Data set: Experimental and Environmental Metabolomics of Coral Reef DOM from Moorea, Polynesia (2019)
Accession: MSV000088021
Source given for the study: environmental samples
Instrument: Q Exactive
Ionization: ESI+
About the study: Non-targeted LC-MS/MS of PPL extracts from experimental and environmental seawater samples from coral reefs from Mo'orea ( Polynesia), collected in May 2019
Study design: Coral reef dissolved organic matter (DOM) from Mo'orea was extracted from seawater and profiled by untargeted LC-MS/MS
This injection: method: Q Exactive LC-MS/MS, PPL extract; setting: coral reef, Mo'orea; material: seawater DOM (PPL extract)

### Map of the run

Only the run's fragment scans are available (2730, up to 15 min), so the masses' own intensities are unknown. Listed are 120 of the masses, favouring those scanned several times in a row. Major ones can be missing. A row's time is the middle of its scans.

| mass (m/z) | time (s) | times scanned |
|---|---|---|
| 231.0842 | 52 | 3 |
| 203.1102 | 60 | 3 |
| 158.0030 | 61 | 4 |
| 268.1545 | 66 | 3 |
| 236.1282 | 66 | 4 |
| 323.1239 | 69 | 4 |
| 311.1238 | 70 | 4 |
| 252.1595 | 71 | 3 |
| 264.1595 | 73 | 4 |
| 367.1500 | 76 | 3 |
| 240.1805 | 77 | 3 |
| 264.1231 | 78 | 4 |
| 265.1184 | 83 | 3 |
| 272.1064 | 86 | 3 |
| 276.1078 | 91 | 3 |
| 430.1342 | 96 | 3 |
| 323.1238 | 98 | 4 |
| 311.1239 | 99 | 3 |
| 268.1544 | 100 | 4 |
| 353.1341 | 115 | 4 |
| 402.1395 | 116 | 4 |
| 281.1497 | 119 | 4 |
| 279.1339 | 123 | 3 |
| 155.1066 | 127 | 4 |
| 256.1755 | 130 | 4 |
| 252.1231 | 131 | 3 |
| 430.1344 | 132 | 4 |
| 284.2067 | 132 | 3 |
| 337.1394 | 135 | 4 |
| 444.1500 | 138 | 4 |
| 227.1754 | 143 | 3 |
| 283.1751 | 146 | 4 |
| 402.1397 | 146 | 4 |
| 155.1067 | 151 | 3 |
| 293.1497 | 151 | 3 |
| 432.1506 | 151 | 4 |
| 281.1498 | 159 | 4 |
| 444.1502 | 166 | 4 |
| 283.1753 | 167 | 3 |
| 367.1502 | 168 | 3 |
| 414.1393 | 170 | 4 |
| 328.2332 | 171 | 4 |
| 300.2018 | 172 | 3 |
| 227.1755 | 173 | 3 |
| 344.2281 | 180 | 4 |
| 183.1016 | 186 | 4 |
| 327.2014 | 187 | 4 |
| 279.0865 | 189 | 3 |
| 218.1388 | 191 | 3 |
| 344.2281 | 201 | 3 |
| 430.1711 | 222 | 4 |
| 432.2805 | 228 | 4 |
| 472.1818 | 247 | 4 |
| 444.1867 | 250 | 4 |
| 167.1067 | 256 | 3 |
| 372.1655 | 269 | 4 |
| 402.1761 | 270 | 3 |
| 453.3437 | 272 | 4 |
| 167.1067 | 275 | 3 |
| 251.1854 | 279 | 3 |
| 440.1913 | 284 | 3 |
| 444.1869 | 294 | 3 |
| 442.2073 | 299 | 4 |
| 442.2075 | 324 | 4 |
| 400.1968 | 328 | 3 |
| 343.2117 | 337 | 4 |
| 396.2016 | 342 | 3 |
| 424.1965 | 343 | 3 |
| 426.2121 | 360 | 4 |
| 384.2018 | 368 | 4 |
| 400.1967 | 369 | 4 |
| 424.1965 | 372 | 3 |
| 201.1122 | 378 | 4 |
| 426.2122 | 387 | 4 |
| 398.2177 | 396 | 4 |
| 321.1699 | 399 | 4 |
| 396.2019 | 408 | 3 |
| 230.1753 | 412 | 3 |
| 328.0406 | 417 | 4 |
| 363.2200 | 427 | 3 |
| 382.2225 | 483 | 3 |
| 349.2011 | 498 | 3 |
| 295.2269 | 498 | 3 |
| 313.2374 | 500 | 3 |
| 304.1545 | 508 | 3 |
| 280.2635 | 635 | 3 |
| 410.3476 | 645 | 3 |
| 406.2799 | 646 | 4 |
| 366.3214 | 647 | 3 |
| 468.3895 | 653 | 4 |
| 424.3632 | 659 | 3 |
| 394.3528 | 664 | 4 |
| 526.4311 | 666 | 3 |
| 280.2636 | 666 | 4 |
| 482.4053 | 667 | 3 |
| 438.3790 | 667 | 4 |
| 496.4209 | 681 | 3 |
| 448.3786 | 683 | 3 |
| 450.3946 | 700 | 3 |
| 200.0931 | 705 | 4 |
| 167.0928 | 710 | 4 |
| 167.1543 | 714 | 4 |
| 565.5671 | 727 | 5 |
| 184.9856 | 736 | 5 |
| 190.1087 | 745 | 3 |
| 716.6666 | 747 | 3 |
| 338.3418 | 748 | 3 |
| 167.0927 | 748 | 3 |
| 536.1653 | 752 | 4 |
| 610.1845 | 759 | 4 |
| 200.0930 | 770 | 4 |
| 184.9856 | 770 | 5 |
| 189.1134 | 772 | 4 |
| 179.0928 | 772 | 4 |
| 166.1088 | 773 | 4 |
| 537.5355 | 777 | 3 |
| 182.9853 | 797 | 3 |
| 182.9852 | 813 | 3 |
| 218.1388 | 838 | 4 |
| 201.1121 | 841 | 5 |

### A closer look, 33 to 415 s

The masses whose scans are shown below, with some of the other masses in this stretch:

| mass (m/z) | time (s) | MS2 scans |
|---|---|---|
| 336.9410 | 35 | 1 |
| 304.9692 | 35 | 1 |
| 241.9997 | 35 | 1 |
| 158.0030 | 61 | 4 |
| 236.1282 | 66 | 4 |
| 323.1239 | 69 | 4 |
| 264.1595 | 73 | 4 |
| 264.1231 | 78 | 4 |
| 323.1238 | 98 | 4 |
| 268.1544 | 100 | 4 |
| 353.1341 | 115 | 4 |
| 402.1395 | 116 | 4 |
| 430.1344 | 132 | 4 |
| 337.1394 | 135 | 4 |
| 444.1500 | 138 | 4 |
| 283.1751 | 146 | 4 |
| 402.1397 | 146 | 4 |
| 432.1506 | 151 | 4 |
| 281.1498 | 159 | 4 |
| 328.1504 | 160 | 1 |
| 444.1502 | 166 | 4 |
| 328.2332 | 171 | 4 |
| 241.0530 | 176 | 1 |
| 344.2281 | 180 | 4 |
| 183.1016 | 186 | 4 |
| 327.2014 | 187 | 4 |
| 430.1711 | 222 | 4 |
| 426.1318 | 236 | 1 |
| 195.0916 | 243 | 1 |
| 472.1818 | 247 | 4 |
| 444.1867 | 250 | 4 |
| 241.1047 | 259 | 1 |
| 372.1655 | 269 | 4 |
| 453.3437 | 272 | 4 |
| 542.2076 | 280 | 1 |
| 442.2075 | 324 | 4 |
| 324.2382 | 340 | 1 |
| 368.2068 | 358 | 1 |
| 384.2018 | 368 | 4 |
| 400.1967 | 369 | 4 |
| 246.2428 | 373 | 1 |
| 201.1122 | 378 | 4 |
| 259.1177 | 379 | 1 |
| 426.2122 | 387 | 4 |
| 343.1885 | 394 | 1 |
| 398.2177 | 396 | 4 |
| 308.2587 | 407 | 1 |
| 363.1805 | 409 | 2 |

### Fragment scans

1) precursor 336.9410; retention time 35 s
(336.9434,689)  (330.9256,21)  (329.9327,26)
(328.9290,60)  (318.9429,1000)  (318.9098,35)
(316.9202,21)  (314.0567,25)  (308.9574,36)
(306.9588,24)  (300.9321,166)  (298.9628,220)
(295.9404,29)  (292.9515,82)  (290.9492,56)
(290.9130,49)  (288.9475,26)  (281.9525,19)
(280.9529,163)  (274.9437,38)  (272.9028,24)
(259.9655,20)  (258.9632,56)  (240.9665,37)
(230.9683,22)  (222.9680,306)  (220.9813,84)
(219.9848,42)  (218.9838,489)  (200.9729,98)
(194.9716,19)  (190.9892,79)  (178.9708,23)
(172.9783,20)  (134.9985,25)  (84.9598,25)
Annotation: Likely inorganic or metal-containing ion. (p = 0.80)

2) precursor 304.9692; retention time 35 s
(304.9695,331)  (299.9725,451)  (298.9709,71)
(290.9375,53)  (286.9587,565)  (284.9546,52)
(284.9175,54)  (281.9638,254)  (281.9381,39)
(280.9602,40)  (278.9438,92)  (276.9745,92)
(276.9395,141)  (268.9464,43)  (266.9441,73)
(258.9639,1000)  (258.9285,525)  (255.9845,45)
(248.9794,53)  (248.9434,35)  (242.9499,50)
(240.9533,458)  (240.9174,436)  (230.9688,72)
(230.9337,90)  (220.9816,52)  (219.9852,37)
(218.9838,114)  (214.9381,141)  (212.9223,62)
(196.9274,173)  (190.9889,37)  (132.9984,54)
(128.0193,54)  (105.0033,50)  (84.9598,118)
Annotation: Likely inorganic or metal-containing ion. (p = 0.80)

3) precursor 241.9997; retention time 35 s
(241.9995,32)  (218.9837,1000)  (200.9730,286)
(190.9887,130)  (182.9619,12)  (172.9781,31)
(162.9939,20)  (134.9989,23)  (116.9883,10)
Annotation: Likely inorganic or metal-containing ion. (p = 0.80)

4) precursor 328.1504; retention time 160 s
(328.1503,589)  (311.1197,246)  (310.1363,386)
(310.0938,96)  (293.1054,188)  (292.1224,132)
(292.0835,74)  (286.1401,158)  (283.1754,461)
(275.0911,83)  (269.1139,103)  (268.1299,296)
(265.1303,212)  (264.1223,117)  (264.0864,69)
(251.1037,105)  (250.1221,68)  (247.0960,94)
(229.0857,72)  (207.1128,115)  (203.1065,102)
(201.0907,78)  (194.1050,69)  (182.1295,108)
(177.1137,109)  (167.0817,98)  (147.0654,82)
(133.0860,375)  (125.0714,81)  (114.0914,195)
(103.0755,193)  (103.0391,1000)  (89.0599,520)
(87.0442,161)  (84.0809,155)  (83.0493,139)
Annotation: Ion formula probably C14H22N3O6+. The call may need more than this one scan. (p = 0.69).
Peaks: m/z 328.1503 C14H22N3O6+ (precursor) | m/z 286.1401 C12H20N3O5+ | m/z 269.1139 C12H17N2O5+ | m/z 268.1299 C12H18N3O4+ | m/z 264.0864 C13H14NO5+ | m/z 251.1037 C12H15N2O4+ | m/z 207.1128 C11H15N2O2+ | m/z 203.1065 C13H15O2+ | m/z 201.0907 C13H13O2+ | m/z 182.1295 C9H16N3O+ | m/z 167.0817 C8H11N2O2+ | m/z 147.0654 C6H11O4+ | m/z 133.0860 C6H13O3+ | m/z 125.0714 C6H9N2O+ | m/z 114.0914 C6H12NO+ | m/z 103.0755 C5H11O2+ | m/z 103.0391 C4H7O3+ | m/z 89.0599 C4H9O2+ | m/z 87.0442 C4H7O2+ | m/z 84.0809 C5H10N+ | m/z 83.0493 C5H7O+

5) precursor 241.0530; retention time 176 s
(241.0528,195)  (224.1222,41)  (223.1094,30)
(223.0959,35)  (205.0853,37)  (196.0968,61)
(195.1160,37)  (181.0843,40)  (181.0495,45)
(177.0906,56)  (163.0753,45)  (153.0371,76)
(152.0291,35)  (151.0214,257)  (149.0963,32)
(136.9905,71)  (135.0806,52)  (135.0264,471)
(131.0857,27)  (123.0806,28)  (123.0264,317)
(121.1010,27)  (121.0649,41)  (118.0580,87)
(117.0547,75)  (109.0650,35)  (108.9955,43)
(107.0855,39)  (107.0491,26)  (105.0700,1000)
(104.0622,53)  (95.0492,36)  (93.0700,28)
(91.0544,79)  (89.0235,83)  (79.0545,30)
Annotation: Ion formula probably C11H13O4S+. (p = 0.75).
Peaks: m/z 241.0528 C11H13O4S+ (precursor) | m/z 181.0495 C9H9O4+ | m/z 177.0906 C11H13O2+ | m/z 163.0753 C10H11O2+ | m/z 153.0371 C8H9OS+ | m/z 151.0214 C8H7OS+ | m/z 136.9905 C3H5O4S+ | m/z 135.0806 C9H11O+ | m/z 135.0264 C8H7S+ | m/z 123.0264 C7H7S+ | m/z 121.0649 C8H9O+ | m/z 117.0547 C5H9O3+ | m/z 108.9955 C2H5O3S+ | m/z 105.0700 C8H9+ | m/z 91.0544 C7H7+ | m/z 89.0235 C3H5O3+

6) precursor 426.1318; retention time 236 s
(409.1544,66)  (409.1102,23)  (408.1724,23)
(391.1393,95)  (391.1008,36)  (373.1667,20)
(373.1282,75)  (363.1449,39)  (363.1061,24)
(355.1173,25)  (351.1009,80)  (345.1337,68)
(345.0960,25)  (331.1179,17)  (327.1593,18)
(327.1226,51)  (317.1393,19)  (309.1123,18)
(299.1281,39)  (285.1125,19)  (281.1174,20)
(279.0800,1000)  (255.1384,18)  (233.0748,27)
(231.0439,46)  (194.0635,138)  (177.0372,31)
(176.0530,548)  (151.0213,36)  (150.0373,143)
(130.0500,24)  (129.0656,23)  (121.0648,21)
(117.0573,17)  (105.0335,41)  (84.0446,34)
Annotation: Ion formula probably C18H24N3O7S+. (p = 0.51).
Peaks: m/z 351.1009 C16H19N2O5S+ | m/z 279.0800 C13H15N2O3S+ | m/z 194.0635 C10H12NOS+ | m/z 176.0530 C10H10NS+ | m/z 150.0373 C8H8NS+ | m/z 105.0335 C7H5O+
Candidates for C18H23N3O7S [M+H]+, with the chance of each: NC(CCC(=O)NC(CSCC(=O)c1ccccc1)C(=O)NCC(=O)O)C(=O)O: 15% | something else: 85%

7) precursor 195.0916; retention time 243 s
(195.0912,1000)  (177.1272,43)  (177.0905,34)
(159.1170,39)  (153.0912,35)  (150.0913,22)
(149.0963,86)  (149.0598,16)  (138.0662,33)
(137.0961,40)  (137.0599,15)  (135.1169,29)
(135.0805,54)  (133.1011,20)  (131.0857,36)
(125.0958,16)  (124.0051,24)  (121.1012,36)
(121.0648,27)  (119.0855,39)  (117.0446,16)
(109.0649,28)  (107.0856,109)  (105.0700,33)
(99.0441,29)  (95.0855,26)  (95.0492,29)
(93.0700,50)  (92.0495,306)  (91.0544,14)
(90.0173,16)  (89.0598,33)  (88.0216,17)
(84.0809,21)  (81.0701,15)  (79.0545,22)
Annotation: The ion is C13H11N2+.

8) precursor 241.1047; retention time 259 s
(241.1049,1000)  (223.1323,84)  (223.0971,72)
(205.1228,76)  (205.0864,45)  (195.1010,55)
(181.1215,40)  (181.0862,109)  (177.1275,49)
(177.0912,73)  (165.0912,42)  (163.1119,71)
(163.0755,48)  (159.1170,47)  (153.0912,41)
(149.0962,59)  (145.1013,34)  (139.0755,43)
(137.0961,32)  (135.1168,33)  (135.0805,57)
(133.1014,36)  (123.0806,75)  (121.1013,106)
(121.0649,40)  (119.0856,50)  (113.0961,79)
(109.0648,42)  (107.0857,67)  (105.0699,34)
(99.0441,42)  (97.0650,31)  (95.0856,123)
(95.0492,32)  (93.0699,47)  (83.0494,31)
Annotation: Ion formula probably C10H18NaO5+. (p = 0.59).
Peaks: m/z 241.1049 C10H18NaO5+ (precursor) | m/z 181.0862 C10H13O3+ | m/z 165.0912 C10H13O2+ | m/z 163.0755 C10H11O2+ | m/z 153.0912 C9H13O2+ | m/z 149.0962 C10H13O+ | m/z 139.0755 C8H11O2+ | m/z 137.0961 C9H13O+ | m/z 135.0805 C9H11O+ | m/z 123.0806 C8H11O+ | m/z 121.1013 C9H13+ | m/z 121.0649 C8H9O+ | m/z 119.0856 C9H11+ | m/z 113.0961 C7H13O+ | m/z 109.0648 C7H9O+ | m/z 107.0857 C8H11+ | m/z 105.0699 C8H9+ | m/z 99.0441 C5H7O2+ | m/z 97.0650 C6H9O+ | m/z 95.0856 C7H11+ | m/z 95.0492 C6H7O+ | m/z 93.0699 C7H9+ | m/z 83.0494 C5H7O+

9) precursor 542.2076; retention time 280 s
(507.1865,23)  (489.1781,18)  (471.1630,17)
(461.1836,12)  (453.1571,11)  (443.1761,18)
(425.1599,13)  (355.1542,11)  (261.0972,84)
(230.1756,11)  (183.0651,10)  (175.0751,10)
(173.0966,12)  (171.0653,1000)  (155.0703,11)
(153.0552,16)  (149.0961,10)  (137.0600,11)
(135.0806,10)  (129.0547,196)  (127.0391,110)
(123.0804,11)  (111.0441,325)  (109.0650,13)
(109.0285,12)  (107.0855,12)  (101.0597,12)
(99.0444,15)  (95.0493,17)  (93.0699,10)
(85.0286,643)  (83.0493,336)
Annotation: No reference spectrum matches. No confident formula. Fragments with one fitting formula: 171.0653 C8H11O4+, 129.0547 C6H9O3+, 127.0391 C6H7O3+, 111.0441 C6H7O2+, 85.0286 C4H5O2+, 83.0493 C5H7O+.

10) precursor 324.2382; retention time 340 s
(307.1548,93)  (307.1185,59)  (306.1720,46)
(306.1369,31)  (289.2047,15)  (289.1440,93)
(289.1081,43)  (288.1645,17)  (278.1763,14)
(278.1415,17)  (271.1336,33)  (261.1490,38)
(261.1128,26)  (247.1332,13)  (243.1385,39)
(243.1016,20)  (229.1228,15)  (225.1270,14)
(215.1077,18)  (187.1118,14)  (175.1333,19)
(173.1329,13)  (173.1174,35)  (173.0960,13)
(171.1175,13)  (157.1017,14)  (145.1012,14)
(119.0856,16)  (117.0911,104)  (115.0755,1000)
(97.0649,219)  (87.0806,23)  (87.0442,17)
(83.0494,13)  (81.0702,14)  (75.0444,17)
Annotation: Ion formula probably C15H34NO6+. Another ion of the same compound would help confirm this. (p = 0.72).
Peaks: m/z 117.0911 C6H13O2+ | m/z 115.0755 C6H11O2+ | m/z 97.0649 C6H9O+

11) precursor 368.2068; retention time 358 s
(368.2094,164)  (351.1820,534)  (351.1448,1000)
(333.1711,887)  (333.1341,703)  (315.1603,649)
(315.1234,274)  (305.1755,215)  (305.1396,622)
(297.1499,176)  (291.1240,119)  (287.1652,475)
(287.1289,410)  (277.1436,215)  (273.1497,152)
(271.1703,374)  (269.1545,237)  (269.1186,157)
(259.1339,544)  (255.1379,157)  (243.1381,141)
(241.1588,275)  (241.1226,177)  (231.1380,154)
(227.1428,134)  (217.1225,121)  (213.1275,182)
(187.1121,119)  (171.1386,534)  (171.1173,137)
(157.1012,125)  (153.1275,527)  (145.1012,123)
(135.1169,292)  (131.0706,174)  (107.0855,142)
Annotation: Ion C19H30NO6+, likely [M+NH4]+ of C19H26O6; structure open. (p = 0.98).
Peaks: m/z 368.2094 C19H30NO6+ (precursor) | m/z 315.1603 C19H23O4+ | m/z 305.1755 C18H25O4+ | m/z 305.1396 C17H21O5+ | m/z 287.1652 C18H23O3+ | m/z 287.1289 C17H19O4+ | m/z 277.1436 C16H21O4+ | m/z 273.1497 C17H21O3+ | m/z 271.1703 C18H23O2+ | m/z 269.1545 C18H21O2+ | m/z 259.1339 C16H19O3+ | m/z 255.1379 C17H19O2+ | m/z 243.1381 C16H19O2+ | m/z 241.1588 C17H21O+ | m/z 241.1226 C16H17O2+ | m/z 231.1380 C15H19O2+ | m/z 227.1428 C16H19O+ | m/z 217.1225 C14H17O2+ | m/z 187.1121 C13H15O+ | m/z 171.1386 C10H19O2+ | m/z 171.1173 C13H15+ | m/z 157.1012 C12H13+ | m/z 153.1275 C10H17O+ | m/z 145.1012 C11H13+ | m/z 135.1169 C10H15+ | m/z 131.0706 C6H11O3+ | m/z 107.0855 C8H11+

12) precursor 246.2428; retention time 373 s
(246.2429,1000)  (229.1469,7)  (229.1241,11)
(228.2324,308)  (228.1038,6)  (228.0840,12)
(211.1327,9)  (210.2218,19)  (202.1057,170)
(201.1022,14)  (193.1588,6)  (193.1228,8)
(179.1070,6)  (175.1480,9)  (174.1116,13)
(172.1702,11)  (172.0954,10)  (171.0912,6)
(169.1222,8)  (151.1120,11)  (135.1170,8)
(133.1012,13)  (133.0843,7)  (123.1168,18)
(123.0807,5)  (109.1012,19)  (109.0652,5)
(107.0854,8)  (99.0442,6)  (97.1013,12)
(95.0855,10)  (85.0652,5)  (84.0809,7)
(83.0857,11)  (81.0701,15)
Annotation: Ion C14H32NO2+, likely [M+H]+ of C14H31NO2; structure open. (p = 0.81).
Peaks: m/z 246.2429 C14H32NO2+ (precursor) | m/z 228.2324 C14H30NO+ | m/z 210.2218 C14H28N+ | m/z 123.1168 C9H15+ | m/z 109.1012 C8H13+ | m/z 81.0701 C6H9+

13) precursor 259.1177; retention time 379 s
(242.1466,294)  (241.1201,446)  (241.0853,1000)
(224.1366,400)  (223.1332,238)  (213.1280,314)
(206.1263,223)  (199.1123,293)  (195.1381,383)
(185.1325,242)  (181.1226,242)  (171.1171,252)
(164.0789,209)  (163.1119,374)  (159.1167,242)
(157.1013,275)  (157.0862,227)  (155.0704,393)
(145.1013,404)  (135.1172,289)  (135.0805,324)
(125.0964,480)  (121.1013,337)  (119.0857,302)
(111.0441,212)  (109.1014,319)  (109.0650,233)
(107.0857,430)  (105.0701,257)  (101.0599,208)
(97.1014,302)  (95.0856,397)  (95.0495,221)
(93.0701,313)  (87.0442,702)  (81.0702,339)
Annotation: The ion is C12H19O6+. (p = 0.92).
Peaks: m/z 181.1226 C11H17O2+ | m/z 163.1119 C11H15O+ | m/z 157.0862 C8H13O3+ | m/z 155.0704 C8H11O3+ | m/z 145.1013 C11H13+ | m/z 135.1172 C10H15+ | m/z 135.0805 C9H11O+ | m/z 125.0964 C8H13O+ | m/z 121.1013 C9H13+ | m/z 119.0857 C9H11+ | m/z 111.0441 C6H7O2+ | m/z 109.1014 C8H13+ | m/z 109.0650 C7H9O+ | m/z 107.0857 C8H11+ | m/z 105.0701 C8H9+ | m/z 101.0599 C5H9O2+ | m/z 97.1014 C7H13+ | m/z 95.0856 C7H11+ | m/z 95.0495 C6H7O+ | m/z 93.0701 C7H9+ | m/z 87.0442 C4H7O2+ | m/z 81.0702 C6H9+

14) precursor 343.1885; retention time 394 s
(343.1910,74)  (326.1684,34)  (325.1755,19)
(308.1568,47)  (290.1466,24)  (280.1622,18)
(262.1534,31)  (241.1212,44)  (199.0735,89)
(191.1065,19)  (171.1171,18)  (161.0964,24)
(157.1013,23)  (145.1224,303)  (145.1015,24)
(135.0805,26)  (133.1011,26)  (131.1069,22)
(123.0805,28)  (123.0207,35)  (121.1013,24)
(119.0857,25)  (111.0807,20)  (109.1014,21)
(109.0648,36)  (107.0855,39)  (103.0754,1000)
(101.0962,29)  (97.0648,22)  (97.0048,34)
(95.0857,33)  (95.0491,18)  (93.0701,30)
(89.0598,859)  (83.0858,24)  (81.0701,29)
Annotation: Ion formula probably C17H23N6O2+. The call may need more than this one scan. (p = 0.65).
Peaks: m/z 343.1910 C17H23N6O2+ (precursor) | m/z 199.0735 C9H7N6+ | m/z 145.1224 C8H17O2+ | m/z 103.0754 C5H11O2+
Candidates for C17H22N6O2 [M+H]+, with the chance of each: NC(N)=NCCCC1NC(=O)C(Cc2c[nH]c3ccccc23)NC1=O: 25% | something else: 75%

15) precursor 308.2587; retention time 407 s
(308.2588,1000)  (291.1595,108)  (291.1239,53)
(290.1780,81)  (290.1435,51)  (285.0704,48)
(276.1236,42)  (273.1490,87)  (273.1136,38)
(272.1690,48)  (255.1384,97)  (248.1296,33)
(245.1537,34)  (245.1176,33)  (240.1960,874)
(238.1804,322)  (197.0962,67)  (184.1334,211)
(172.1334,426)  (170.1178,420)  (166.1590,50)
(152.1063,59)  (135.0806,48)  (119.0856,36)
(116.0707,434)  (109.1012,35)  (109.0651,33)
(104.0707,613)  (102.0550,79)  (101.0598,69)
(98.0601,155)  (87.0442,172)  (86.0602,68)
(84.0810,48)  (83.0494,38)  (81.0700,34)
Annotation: Ion formula probably C19H34NO2+. This scan alone may not settle the call. (p = 0.77).
Peaks: m/z 308.2588 C19H34NO2+ (precursor) | m/z 240.1960 C14H26NO2+ | m/z 238.1804 C14H24NO2+ | m/z 184.1334 C10H18NO2+ | m/z 172.1334 C9H18NO2+ | m/z 170.1178 C9H16NO2+ | m/z 166.1590 C11H20N+ | m/z 152.1063 C9H14NO+ | m/z 135.0806 C9H11O+ | m/z 119.0856 C9H11+ | m/z 116.0707 C5H10NO2+ | m/z 109.1012 C8H13+ | m/z 104.0707 C4H10NO2+ | m/z 102.0550 C4H8NO2+ | m/z 101.0598 C5H9O2+ | m/z 98.0601 C5H8NO+ | m/z 87.0442 C4H7O2+ | m/z 86.0602 C4H8NO+ | m/z 84.0810 C5H10N+ | m/z 83.0494 C5H7O+

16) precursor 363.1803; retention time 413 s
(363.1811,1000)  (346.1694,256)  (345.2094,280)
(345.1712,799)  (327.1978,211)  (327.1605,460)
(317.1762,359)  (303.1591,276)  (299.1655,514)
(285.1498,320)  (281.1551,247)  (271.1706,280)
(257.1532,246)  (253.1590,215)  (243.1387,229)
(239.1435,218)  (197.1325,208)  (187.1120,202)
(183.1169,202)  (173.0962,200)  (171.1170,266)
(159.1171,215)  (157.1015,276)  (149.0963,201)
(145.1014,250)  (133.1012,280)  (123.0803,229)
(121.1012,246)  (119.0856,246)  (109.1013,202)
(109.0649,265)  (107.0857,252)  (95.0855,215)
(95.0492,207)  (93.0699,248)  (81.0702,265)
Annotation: Ion C20H27O6+, likely [M+H]+ of C20H26O6; structure open. (p = 0.93).
Peaks: m/z 363.1811 C20H27O6+ (precursor) | m/z 303.1591 C18H23O4+ | m/z 257.1532 C17H21O2+ | m/z 253.1590 C18H21O+ | m/z 243.1387 C16H19O2+ | m/z 239.1435 C17H19O+ | m/z 197.1325 C15H17+ | m/z 187.1120 C13H15O+ | m/z 183.1169 C14H15+ | m/z 173.0962 C12H13O+ | m/z 171.1170 C13H15+ | m/z 159.1171 C12H15+ | m/z 157.1015 C12H13+ | m/z 149.0963 C10H13O+ | m/z 145.1014 C11H13+ | m/z 133.1012 C10H13+ | m/z 123.0803 C8H11O+ | m/z 121.1012 C9H13+ | m/z 119.0856 C9H11+ | m/z 109.1013 C8H13+ | m/z 109.0649 C7H9O+ | m/z 107.0857 C8H11+ | m/z 95.0855 C7H11+ | m/z 95.0492 C6H7O+ | m/z 93.0699 C7H9+ | m/z 81.0702 C6H9+

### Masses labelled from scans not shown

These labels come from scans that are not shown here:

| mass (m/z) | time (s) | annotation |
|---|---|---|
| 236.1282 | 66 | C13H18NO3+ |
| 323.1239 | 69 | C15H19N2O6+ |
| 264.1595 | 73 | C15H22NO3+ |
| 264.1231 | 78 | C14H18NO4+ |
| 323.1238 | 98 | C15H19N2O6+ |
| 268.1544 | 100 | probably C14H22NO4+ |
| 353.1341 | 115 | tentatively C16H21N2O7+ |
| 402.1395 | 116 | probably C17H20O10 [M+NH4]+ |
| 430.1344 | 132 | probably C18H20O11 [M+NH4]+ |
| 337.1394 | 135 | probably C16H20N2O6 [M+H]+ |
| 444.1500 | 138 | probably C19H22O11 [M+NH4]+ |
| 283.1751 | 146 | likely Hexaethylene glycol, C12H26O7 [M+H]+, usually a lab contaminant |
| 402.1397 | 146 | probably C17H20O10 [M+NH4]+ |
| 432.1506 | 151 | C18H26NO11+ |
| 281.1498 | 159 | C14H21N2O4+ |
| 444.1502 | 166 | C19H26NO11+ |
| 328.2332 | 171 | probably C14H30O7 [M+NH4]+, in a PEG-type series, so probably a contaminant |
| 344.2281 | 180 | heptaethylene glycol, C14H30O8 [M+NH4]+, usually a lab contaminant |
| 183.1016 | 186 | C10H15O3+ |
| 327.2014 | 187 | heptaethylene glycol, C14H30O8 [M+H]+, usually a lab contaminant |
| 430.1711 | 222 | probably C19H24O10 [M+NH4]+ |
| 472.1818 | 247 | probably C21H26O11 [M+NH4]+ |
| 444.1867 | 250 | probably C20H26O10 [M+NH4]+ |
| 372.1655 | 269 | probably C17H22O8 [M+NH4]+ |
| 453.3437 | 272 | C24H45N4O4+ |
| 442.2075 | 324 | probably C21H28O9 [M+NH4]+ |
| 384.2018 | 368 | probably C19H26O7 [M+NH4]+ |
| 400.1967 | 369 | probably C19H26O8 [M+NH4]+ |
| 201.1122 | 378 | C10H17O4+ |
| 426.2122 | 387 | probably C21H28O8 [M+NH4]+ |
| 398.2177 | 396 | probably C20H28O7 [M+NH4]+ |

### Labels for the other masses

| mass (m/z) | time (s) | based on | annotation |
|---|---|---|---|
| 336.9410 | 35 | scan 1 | probably an inorganic or metal-containing ion |
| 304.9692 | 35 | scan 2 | probably an inorganic or metal-containing ion |
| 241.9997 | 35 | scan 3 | probably an inorganic or metal-containing ion |
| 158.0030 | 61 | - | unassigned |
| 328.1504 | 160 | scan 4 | tentatively C14H22N3O6+ |
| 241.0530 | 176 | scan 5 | tentatively C11H13O4S+ |
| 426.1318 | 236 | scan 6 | tentatively C18H24N3O7S+ |
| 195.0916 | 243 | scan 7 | probably C13H11N2+ |
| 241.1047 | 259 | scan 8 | tentatively C10H18NaO5+ |
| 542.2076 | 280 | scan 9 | unassigned |
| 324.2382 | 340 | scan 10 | tentatively C15H34NO6+ |
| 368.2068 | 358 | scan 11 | probably C19H26O6 [M+NH4]+ |
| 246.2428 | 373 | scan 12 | probably C14H31NO2 [M+H]+ |
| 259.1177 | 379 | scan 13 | C12H19O6+ |
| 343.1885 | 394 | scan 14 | tentatively C17H23N6O2+ |
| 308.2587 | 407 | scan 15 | tentatively C19H34NO2+ |
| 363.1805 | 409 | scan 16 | probably C20H26O6 [M+H]+ |